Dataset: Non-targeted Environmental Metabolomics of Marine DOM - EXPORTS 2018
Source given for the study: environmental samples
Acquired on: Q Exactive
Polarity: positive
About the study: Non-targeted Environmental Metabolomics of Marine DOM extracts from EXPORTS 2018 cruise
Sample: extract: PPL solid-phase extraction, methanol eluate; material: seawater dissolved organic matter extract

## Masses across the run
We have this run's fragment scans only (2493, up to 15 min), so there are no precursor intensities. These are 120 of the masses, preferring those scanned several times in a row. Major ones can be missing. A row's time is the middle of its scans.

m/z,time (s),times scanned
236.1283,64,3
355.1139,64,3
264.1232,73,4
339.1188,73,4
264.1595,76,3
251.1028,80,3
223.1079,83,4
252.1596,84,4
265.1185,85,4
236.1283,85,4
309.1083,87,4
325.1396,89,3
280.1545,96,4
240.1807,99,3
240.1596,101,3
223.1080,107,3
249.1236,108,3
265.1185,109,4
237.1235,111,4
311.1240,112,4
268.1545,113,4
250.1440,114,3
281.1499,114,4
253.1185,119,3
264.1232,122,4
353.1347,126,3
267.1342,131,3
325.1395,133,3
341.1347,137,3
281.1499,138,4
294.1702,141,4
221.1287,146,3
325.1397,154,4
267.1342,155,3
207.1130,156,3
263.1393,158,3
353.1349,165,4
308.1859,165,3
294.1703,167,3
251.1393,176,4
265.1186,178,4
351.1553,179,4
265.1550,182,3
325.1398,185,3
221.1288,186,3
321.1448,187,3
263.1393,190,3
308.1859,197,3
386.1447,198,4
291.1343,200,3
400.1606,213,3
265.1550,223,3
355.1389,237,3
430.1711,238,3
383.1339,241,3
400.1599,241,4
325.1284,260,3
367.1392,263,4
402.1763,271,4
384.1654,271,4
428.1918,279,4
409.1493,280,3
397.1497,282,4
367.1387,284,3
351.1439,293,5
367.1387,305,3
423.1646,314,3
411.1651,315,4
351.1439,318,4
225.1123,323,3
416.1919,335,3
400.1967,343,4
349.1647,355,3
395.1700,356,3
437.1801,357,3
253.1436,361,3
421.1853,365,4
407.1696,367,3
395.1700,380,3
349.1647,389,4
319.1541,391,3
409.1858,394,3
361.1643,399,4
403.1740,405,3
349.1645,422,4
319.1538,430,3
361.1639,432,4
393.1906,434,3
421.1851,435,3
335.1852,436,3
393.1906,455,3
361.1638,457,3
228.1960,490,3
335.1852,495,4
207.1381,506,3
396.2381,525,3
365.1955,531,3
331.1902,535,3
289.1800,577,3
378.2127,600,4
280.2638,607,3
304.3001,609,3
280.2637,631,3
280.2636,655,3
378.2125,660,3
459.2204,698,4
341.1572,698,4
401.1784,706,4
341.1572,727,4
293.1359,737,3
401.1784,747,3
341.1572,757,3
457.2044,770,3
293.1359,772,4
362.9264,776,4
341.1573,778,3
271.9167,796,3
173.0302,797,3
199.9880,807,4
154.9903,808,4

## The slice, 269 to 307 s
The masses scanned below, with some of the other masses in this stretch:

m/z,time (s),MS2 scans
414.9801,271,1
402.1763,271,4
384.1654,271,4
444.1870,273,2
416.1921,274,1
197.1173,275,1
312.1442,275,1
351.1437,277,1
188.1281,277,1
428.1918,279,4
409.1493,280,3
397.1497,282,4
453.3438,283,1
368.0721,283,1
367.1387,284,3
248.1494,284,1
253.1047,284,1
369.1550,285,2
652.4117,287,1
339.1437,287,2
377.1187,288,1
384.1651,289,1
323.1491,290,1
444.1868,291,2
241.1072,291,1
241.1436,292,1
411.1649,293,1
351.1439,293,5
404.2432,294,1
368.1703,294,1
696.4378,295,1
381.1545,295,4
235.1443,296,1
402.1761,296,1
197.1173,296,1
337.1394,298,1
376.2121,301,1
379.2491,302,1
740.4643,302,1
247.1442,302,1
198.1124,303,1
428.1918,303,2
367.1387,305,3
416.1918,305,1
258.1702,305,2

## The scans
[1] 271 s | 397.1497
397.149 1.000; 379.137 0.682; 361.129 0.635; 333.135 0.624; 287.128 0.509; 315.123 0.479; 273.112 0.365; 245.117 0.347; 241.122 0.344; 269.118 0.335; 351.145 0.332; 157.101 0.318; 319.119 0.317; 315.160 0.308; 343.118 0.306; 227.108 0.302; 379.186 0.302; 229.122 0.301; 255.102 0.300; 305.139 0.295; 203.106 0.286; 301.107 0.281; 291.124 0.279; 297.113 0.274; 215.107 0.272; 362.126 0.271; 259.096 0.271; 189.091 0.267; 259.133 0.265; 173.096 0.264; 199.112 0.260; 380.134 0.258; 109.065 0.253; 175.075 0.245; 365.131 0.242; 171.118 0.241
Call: Ion C19H25O9+, likely [M+H]+ of C19H24O9; structure open. (p = 0.96).
Assigned peaks: 109.065 C7H9O+; 157.101 C12H13+; 173.096 C12H13O+; 175.075 C11H11O2+; 189.091 C12H13O2+; 199.112 C14H15O+; 203.106 C13H15O2+; 215.107 C14H15O2+; 227.108 C15H15O2+; 229.122 C15H17O2+; 241.122 C16H17O2+; 245.117 C15H17O3+; 255.102 C16H15O3+; 259.096 C15H15O4+; 259.133 C16H19O3+; 269.118 C17H17O3+; 273.112 C16H17O4+; 287.128 C17H19O4+; 291.124 C16H19O5+; 297.113 C18H17O4+; 301.107 C17H17O5+; 305.139 C17H21O5+; 315.123 C18H19O5+; 343.118 C19H19O6+; 351.145 C18H23O7+; 361.129 C19H21O7+; 397.149 C19H25O9+ (precursor)

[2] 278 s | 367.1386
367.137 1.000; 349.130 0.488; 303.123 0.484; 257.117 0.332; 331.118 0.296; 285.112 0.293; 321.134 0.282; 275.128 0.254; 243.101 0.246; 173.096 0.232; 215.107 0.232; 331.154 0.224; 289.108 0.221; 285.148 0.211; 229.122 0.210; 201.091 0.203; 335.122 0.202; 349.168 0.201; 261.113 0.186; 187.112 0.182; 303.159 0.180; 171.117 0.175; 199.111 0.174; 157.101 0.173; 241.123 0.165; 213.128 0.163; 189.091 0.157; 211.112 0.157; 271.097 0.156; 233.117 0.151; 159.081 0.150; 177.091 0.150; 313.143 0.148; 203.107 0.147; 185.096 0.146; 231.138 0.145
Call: Ion C18H23O8+, likely [M+H]+ of C18H22O8; structure open. (p = 0.88).
Assigned peaks: 157.101 C12H13+; 159.081 C11H11O+; 171.117 C13H15+; 173.096 C12H13O+; 177.091 C11H13O2+; 185.096 C13H13O+; 187.112 C13H15O+; 189.091 C12H13O2+; 199.111 C14H15O+; 201.091 C13H13O2+; 203.107 C13H15O2+; 211.112 C15H15O+; 213.128 C15H17O+; 215.107 C14H15O2+; 229.122 C15H17O2+; 231.138 C15H19O2+; 233.117 C14H17O3+; 243.101 C15H15O3+; 257.117 C16H17O3+; 261.113 C15H17O4+; 271.097 C16H15O4+; 275.128 C16H19O4+; 285.112 C17H17O4+; 303.123 C17H19O5+; 321.134 C17H21O6+; 331.118 C18H19O6+; 367.137 C18H23O8+ (precursor)

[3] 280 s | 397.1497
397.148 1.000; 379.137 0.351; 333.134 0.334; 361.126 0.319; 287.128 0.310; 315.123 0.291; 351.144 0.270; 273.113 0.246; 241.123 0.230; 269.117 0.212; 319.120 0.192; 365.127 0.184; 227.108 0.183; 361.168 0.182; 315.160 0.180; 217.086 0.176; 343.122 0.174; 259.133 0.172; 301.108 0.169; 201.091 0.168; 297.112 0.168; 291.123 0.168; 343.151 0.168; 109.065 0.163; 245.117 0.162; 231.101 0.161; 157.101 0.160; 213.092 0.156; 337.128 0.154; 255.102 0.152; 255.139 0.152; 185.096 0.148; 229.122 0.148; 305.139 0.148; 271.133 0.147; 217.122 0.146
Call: Ion C19H25O9+, likely [M+H]+ of C19H24O9; structure open. (p = 0.95).
Assigned peaks: 109.065 C7H9O+; 157.101 C12H13+; 185.096 C13H13O+; 201.091 C13H13O2+; 213.092 C14H13O2+; 217.086 C13H13O3+; 217.122 C14H17O2+; 229.122 C15H17O2+; 231.101 C14H15O3+; 241.123 C16H17O2+; 245.117 C15H17O3+; 255.102 C16H15O3+; 255.139 C17H19O2+; 259.133 C16H19O3+; 269.117 C17H17O3+; 271.133 C17H19O3+; 273.113 C16H17O4+; 287.128 C17H19O4+; 291.123 C16H19O5+; 297.112 C18H17O4+; 301.108 C17H17O5+; 305.139 C17H21O5+; 315.123 C18H19O5+; 333.134 C18H21O6+; 337.128 C17H21O7+; 351.144 C18H23O7+; 397.148 C19H25O9+ (precursor)

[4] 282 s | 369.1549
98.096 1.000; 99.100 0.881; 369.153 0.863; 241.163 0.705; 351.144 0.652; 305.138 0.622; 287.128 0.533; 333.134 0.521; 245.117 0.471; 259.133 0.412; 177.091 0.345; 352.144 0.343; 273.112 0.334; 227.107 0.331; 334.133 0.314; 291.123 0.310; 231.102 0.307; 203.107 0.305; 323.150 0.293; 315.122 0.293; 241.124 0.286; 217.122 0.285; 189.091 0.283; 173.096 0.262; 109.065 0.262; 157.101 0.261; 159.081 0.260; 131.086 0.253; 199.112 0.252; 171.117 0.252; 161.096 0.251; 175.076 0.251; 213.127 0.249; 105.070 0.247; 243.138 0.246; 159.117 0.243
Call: Ion C18H25O8+, likely [M+H]+ of C18H24O8; structure open. A better scan would help confirm this. (p = 0.89).
Assigned peaks: 105.070 C8H9+; 109.065 C7H9O+; 131.086 C10H11+; 157.101 C12H13+; 159.081 C11H11O+; 159.117 C12H15+; 161.096 C11H13O+; 171.117 C13H15+; 173.096 C12H13O+; 175.076 C11H11O2+; 177.091 C11H13O2+; 189.091 C12H13O2+; 199.112 C14H15O+; 203.107 C13H15O2+; 213.127 C15H17O+; 217.122 C14H17O2+; 227.107 C15H15O2+; 231.102 C14H15O3+; 243.138 C16H19O2+; 245.117 C15H17O3+; 259.133 C16H19O3+; 273.112 C16H17O4+; 287.128 C17H19O4+; 291.123 C16H19O5+; 305.138 C17H21O5+; 315.122 C18H19O5+; 333.134 C18H21O6+; 351.144 C18H23O7+; 369.153 C18H25O8+ (precursor)

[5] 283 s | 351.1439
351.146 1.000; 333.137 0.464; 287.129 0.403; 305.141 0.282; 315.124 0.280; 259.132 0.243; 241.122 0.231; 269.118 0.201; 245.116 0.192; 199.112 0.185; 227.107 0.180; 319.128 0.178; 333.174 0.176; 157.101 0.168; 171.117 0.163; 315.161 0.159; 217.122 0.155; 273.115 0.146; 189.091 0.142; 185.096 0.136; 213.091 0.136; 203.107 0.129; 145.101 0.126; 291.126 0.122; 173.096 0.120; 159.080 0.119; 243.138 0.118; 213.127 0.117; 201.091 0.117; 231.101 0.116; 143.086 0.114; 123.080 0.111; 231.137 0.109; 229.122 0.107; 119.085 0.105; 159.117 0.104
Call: Ion C18H23O7+, likely [M+H]+ of C18H22O7; structure open. (p = 0.92).
Assigned peaks: 119.085 C9H11+; 143.086 C11H11+; 145.101 C11H13+; 157.101 C12H13+; 159.080 C11H11O+; 159.117 C12H15+; 171.117 C13H15+; 173.096 C12H13O+; 185.096 C13H13O+; 189.091 C12H13O2+; 199.112 C14H15O+; 201.091 C13H13O2+; 203.107 C13H15O2+; 213.091 C14H13O2+; 213.127 C15H17O+; 217.122 C14H17O2+; 227.107 C15H15O2+; 229.122 C15H17O2+; 231.101 C14H15O3+; 231.137 C15H19O2+; 241.122 C16H17O2+; 243.138 C16H19O2+; 259.132 C16H19O3+; 269.118 C17H17O3+; 315.124 C18H19O5+; 351.146 C18H23O7+ (precursor)

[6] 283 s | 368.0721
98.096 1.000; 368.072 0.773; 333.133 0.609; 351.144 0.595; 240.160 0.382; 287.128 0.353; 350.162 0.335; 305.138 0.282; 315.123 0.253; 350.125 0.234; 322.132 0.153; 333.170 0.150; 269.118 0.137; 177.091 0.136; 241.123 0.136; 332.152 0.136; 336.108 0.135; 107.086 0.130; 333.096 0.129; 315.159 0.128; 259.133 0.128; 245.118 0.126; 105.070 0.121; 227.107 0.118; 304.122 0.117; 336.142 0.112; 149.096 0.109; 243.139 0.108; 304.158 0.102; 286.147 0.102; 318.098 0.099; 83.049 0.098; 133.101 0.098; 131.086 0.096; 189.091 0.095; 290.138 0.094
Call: Fragments with one fitting formula: 149.096 C10H13O+, 133.101 C10H13+, 131.086 C10H11+, 107.086 C8H11+, 105.070 C8H9+, 98.096 C6H12N+, 83.049 C5H7O+.

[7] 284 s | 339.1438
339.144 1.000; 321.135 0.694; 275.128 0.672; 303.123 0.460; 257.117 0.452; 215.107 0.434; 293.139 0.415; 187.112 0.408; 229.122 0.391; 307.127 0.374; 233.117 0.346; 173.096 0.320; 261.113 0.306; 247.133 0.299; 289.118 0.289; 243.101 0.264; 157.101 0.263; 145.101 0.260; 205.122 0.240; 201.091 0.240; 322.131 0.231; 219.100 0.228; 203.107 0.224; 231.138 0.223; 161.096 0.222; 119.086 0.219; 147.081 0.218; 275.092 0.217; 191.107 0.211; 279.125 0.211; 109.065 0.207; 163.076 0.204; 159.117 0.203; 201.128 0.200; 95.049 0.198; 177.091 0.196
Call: Ion C17H23O7+, likely [M+H]+ of C17H22O7; structure open. (p = 0.93).
Assigned peaks: 95.049 C6H7O+; 109.065 C7H9O+; 119.086 C9H11+; 145.101 C11H13+; 147.081 C10H11O+; 157.101 C12H13+; 159.117 C12H15+; 161.096 C11H13O+; 163.076 C10H11O2+; 173.096 C12H13O+; 177.091 C11H13O2+; 187.112 C13H15O+; 191.107 C12H15O2+; 201.091 C13H13O2+; 201.128 C14H17O+; 203.107 C13H15O2+; 205.122 C13H17O2+; 215.107 C14H15O2+; 229.122 C15H17O2+; 231.138 C15H19O2+; 233.117 C14H17O3+; 243.101 C15H15O3+; 247.133 C15H19O3+; 257.117 C16H17O3+; 275.092 C15H15O5+; 275.128 C16H19O4+; 293.139 C16H21O5+; 303.123 C17H19O5+; 339.144 C17H23O7+ (precursor)

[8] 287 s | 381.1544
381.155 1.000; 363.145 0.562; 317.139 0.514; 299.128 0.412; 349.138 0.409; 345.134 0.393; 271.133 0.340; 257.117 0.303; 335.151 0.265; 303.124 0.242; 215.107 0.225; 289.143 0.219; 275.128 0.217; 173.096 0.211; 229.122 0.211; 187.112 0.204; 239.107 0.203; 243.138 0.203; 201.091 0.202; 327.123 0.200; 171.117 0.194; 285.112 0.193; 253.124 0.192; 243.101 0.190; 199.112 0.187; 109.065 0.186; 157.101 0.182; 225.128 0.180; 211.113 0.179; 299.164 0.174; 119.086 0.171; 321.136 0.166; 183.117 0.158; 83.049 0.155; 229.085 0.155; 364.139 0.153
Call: Ion C19H25O8+, likely [M+H]+ of C19H24O8; structure open. (p = 0.94).
Assigned peaks: 83.049 C5H7O+; 109.065 C7H9O+; 119.086 C9H11+; 157.101 C12H13+; 171.117 C13H15+; 173.096 C12H13O+; 183.117 C14H15+; 187.112 C13H15O+; 199.112 C14H15O+; 201.091 C13H13O2+; 211.113 C15H15O+; 215.107 C14H15O2+; 225.128 C16H17O+; 229.085 C14H13O3+; 229.122 C15H17O2+; 239.107 C16H15O2+; 243.101 C15H15O3+; 243.138 C16H19O2+; 257.117 C16H17O3+; 271.133 C17H19O3+; 275.128 C16H19O4+; 285.112 C17H17O4+; 289.143 C17H21O4+; 299.128 C18H19O4+; 303.124 C17H19O5+; 317.139 C18H21O5+; 327.123 C19H19O5+; 345.134 C19H21O6+; 381.155 C19H25O8+ (precursor)

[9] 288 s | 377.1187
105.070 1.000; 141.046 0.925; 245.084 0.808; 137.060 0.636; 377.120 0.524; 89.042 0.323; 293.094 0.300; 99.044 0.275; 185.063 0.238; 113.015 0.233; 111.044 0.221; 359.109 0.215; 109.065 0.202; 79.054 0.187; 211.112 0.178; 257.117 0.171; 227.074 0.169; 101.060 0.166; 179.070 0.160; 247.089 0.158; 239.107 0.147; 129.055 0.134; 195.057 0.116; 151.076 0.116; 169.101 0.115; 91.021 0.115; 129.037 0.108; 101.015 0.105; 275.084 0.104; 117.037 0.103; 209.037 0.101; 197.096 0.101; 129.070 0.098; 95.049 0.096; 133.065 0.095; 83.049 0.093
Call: Precursor loses H2O to 359.109. Fragments with one fitting formula: 169.101 C13H13+, 151.076 C9H11O2+, 129.070 C10H9+, 129.055 C6H9O3+, 111.044 C6H7O2+, 109.065 C7H9O+, 105.070 C8H9+, 101.060 C5H9O2+, 99.044 C5H7O2+, 95.049 C6H7O+, 83.049 C5H7O+, 79.054 C6H7+.

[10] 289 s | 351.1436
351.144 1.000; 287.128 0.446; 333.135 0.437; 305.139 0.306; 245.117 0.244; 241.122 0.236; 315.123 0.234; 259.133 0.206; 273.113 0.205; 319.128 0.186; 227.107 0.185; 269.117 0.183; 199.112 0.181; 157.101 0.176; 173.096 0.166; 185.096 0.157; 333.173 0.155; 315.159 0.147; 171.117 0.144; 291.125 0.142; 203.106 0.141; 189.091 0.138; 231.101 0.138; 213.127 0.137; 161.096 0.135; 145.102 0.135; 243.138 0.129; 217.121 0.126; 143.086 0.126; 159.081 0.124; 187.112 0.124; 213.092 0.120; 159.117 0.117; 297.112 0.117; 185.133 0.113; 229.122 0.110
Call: Ion C18H23O7+, likely [M+H]+ of C18H22O7; structure open. (p = 0.88).
Assigned peaks: 143.086 C11H11+; 145.102 C11H13+; 157.101 C12H13+; 159.081 C11H11O+; 159.117 C12H15+; 161.096 C11H13O+; 171.117 C13H15+; 173.096 C12H13O+; 185.096 C13H13O+; 185.133 C14H17+; 187.112 C13H15O+; 189.091 C12H13O2+; 199.112 C14H15O+; 203.106 C13H15O2+; 213.092 C14H13O2+; 213.127 C15H17O+; 217.121 C14H17O2+; 227.107 C15H15O2+; 229.122 C15H17O2+; 231.101 C14H15O3+; 241.122 C16H17O2+; 243.138 C16H19O2+; 245.117 C15H17O3+; 259.133 C16H19O3+; 269.117 C17H17O3+; 287.128 C17H19O4+; 297.112 C18H17O4+; 305.139 C17H21O5+; 315.123 C18H19O5+; 351.144 C18H23O7+ (precursor)

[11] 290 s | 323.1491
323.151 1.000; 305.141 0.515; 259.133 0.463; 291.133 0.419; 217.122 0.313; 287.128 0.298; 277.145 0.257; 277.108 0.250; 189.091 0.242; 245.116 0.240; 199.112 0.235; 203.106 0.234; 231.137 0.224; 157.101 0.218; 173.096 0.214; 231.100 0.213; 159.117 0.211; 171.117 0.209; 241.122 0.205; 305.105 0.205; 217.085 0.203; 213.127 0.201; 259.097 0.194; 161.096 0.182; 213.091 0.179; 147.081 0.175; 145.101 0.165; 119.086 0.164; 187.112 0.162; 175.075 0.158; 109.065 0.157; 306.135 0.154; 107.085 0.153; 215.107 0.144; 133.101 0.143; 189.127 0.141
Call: Precursor loses 2 H2O to 287.128, CH2O2 to 277.145, C2H6O to 277.108, CH2O2 + H2O to 259.133. Fragments with one fitting formula: 171.117 C13H15+, 159.117 C12H15+, 157.101 C12H13+, 145.101 C11H13+, 133.101 C10H13+, 119.086 C9H11+, 109.065 C7H9O+, 107.085 C8H11+.

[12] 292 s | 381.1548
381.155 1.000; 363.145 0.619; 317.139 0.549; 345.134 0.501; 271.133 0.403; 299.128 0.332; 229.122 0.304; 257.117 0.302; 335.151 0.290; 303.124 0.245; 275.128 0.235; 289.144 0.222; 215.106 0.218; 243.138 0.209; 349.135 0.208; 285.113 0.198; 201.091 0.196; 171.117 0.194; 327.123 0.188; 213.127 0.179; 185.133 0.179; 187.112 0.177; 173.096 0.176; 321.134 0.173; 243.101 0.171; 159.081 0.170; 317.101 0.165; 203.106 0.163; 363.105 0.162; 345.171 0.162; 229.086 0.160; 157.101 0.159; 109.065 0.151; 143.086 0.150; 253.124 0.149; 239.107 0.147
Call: Ion C19H25O8+, likely [M+H]+ of C19H24O8; structure open. (p = 0.94).
Assigned peaks: 109.065 C7H9O+; 143.086 C11H11+; 157.101 C12H13+; 159.081 C11H11O+; 171.117 C13H15+; 173.096 C12H13O+; 185.133 C14H17+; 187.112 C13H15O+; 201.091 C13H13O2+; 203.106 C13H15O2+; 213.127 C15H17O+; 215.106 C14H15O2+; 229.086 C14H13O3+; 229.122 C15H17O2+; 239.107 C16H15O2+; 243.101 C15H15O3+; 243.138 C16H19O2+; 257.117 C16H17O3+; 271.133 C17H19O3+; 275.128 C16H19O4+; 285.113 C17H17O4+; 289.144 C17H21O4+; 299.128 C18H19O4+; 303.124 C17H19O5+; 317.139 C18H21O5+; 321.134 C17H21O6+; 327.123 C19H19O5+; 345.134 C19H21O6+; 381.155 C19H25O8+ (precursor)

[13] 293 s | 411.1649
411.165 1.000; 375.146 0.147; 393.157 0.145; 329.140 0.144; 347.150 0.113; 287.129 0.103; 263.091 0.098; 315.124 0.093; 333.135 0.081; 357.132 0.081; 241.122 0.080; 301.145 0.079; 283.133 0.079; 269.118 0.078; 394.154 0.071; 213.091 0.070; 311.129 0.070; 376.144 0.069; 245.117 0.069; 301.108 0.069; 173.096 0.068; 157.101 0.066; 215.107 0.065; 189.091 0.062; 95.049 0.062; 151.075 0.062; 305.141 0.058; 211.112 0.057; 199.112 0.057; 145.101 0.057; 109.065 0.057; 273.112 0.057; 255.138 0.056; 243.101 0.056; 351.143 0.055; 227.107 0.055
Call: Ion C20H27O9+, likely [M+H]+ of C20H26O9; structure open. (p = 0.91).
Assigned peaks: 95.049 C6H7O+; 109.065 C7H9O+; 145.101 C11H13+; 151.075 C9H11O2+; 157.101 C12H13+; 173.096 C12H13O+; 189.091 C12H13O2+; 199.112 C14H15O+; 211.112 C15H15O+; 213.091 C14H13O2+; 215.107 C14H15O2+; 227.107 C15H15O2+; 241.122 C16H17O2+; 243.101 C15H15O3+; 245.117 C15H17O3+; 255.138 C17H19O2+; 263.091 C14H15O5+; 269.118 C17H17O3+; 273.112 C16H17O4+; 283.133 C18H19O3+; 287.129 C17H19O4+; 311.129 C19H19O4+; 329.140 C19H21O5+; 347.150 C19H23O6+; 351.143 C18H23O7+; 411.165 C20H27O9+ (precursor)

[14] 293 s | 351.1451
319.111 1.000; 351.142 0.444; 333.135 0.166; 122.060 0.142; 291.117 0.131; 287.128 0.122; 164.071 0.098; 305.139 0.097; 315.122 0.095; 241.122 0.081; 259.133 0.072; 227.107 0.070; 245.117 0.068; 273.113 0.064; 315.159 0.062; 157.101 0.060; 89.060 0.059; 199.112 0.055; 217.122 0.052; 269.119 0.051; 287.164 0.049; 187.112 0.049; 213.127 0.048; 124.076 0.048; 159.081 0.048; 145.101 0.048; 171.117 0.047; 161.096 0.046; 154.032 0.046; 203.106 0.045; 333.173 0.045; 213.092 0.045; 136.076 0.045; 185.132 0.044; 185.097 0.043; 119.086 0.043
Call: Ion C18H23O7+, likely [M+H]+ of C18H22O7; structure open. Some main peaks are unassigned, so the spectrum may be mixed.

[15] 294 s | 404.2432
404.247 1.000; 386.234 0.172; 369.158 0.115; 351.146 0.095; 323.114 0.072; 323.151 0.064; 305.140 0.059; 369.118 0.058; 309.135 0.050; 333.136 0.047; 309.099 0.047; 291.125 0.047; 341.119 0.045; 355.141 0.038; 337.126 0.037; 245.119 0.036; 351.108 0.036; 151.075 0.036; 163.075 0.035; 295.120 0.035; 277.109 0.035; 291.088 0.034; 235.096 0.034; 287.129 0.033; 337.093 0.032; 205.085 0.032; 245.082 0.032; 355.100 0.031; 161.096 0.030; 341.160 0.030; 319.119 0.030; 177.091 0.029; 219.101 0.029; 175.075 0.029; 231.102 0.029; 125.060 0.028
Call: Fragments with one fitting formula: 151.075 C9H11O2+, 125.060 C7H9O2+.

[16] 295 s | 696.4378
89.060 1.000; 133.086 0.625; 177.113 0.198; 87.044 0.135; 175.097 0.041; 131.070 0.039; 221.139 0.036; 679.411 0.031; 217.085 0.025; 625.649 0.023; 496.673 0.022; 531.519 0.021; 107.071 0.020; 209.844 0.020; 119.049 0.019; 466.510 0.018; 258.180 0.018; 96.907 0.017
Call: Likely HO-PEG15-OH, OCCOCCOCCOCCOCCOCCOCCOCCOCCOCCOCCOCCOCCOCCOCCO (C30H62O16, [M+NH4]+). (p = 0.89). Class: Organooxygen compounds.
Assigned peaks: 87.044 C4H7O2+; 89.060 C4H9O2+ from *CCOCCO; 133.086 C6H13O3+ from *CCOCCOCCO; 175.097 C8H15O4+; 177.113 C8H17O4+ from *CCOCCOCCOCCO
Possible structures for C30H62O16 [M+NH4]+ (probability): HO-PEG15-OH, OCCOCCOCCOCCOCCOCCOCCOCCOCCOCCOCCOCCOCCOCCOCCO: 89%; not listed: 11%

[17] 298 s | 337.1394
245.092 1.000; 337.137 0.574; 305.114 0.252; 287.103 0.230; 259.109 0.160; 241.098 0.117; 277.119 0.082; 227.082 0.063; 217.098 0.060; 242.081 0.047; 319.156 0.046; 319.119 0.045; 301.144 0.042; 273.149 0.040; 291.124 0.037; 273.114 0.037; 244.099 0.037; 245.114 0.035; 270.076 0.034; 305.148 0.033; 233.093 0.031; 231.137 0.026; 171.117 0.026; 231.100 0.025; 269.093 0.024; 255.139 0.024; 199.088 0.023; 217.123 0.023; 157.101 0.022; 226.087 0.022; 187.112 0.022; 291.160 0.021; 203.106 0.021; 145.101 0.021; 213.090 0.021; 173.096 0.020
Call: Precursor loses CH4O to 305.114. Ranked ion formulas (unconfirmed): C16H21N2O6+ 0.50.

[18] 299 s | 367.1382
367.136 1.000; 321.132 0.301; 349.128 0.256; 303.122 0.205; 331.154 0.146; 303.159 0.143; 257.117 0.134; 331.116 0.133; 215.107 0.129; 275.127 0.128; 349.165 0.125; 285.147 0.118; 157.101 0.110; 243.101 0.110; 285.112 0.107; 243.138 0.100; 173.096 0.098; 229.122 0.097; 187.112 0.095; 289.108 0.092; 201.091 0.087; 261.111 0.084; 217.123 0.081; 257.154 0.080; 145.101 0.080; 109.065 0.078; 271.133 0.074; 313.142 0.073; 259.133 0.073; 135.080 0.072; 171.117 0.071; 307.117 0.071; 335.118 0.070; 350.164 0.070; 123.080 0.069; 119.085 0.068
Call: Precursor loses H2O to 349.128, 2 H2O to 331.116, CH2O2 to 321.132, CH2O2 + H2O to 303.122. Fragments with one fitting formula: 171.117 C13H15+, 157.101 C12H13+, 145.101 C11H13+, 135.080 C9H11O+, 119.085 C9H11+, 109.065 C7H9O+.

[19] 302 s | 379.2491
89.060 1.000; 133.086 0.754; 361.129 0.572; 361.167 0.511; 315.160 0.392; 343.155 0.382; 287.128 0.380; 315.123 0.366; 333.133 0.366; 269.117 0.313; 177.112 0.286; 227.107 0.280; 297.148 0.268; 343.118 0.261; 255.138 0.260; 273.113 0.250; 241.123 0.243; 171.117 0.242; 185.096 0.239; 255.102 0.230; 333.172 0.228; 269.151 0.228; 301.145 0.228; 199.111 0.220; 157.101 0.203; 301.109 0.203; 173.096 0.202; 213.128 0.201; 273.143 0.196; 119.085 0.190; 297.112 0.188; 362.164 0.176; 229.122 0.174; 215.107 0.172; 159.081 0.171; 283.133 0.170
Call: Best ion formula, uncertain: C22H35O5+.

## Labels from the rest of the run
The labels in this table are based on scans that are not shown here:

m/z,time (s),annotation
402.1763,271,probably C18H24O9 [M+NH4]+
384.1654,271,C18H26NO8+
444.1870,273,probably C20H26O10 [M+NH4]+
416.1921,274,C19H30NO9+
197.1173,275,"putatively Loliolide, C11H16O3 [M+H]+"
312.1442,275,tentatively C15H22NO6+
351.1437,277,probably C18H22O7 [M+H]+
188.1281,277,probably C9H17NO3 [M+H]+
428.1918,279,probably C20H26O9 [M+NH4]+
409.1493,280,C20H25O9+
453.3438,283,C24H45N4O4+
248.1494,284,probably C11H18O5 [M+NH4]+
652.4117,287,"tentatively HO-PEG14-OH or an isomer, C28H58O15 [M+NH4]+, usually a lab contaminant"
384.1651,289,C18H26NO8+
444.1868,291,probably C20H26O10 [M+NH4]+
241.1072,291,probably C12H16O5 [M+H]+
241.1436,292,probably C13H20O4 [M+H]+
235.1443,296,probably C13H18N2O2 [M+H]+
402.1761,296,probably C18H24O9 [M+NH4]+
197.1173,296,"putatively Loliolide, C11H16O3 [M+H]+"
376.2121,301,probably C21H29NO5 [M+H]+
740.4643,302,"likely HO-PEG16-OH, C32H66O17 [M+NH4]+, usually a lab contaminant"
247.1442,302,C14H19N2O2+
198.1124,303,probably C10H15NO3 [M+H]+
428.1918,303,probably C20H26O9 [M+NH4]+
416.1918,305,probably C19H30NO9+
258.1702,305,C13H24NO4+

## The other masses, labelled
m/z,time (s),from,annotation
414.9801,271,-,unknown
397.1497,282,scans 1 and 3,probably C19H24O9 [M+H]+
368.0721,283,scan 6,unknown
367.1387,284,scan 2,probably C18H22O8 [M+H]+
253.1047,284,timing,probably [M+Na]+ of the molecule that gives 248.1494 (C11H18O5)
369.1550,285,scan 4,probably C18H24O8 [M+H]+
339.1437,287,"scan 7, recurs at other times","probably C17H22O7 [M+H]+ (perhaps background, or a peak's tail)"
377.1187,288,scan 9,unknown
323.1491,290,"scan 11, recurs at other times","unknown (perhaps background, or a peak's tail)"
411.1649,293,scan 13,probably C20H26O9 [M+H]+
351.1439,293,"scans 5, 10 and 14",probably C18H22O7 [M+H]+
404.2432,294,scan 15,unknown
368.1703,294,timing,probably [M+NH4]+ of the molecule that gives 351.1439 (C18H22O7)
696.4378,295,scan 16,"likely HO-PEG15-OH, C30H62O16 [M+NH4]+, usually a lab contaminant"
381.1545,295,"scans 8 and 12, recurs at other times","probably C19H24O8 [M+H]+ (perhaps background, or a peak's tail)"
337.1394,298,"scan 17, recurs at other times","unknown (perhaps background, or a peak's tail)"
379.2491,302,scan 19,tentatively C22H35O5+
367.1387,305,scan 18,unknown

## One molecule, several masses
- At 284 s, 2 masses probably come from one molecule, C11H18O5: 248.1494 [M+NH4]+ and 253.1047 [M+Na]+.
- At 293 s, 2 masses probably come from one molecule, C18H22O7: 351.1439 [M+H]+ and 368.1703 [M+NH4]+.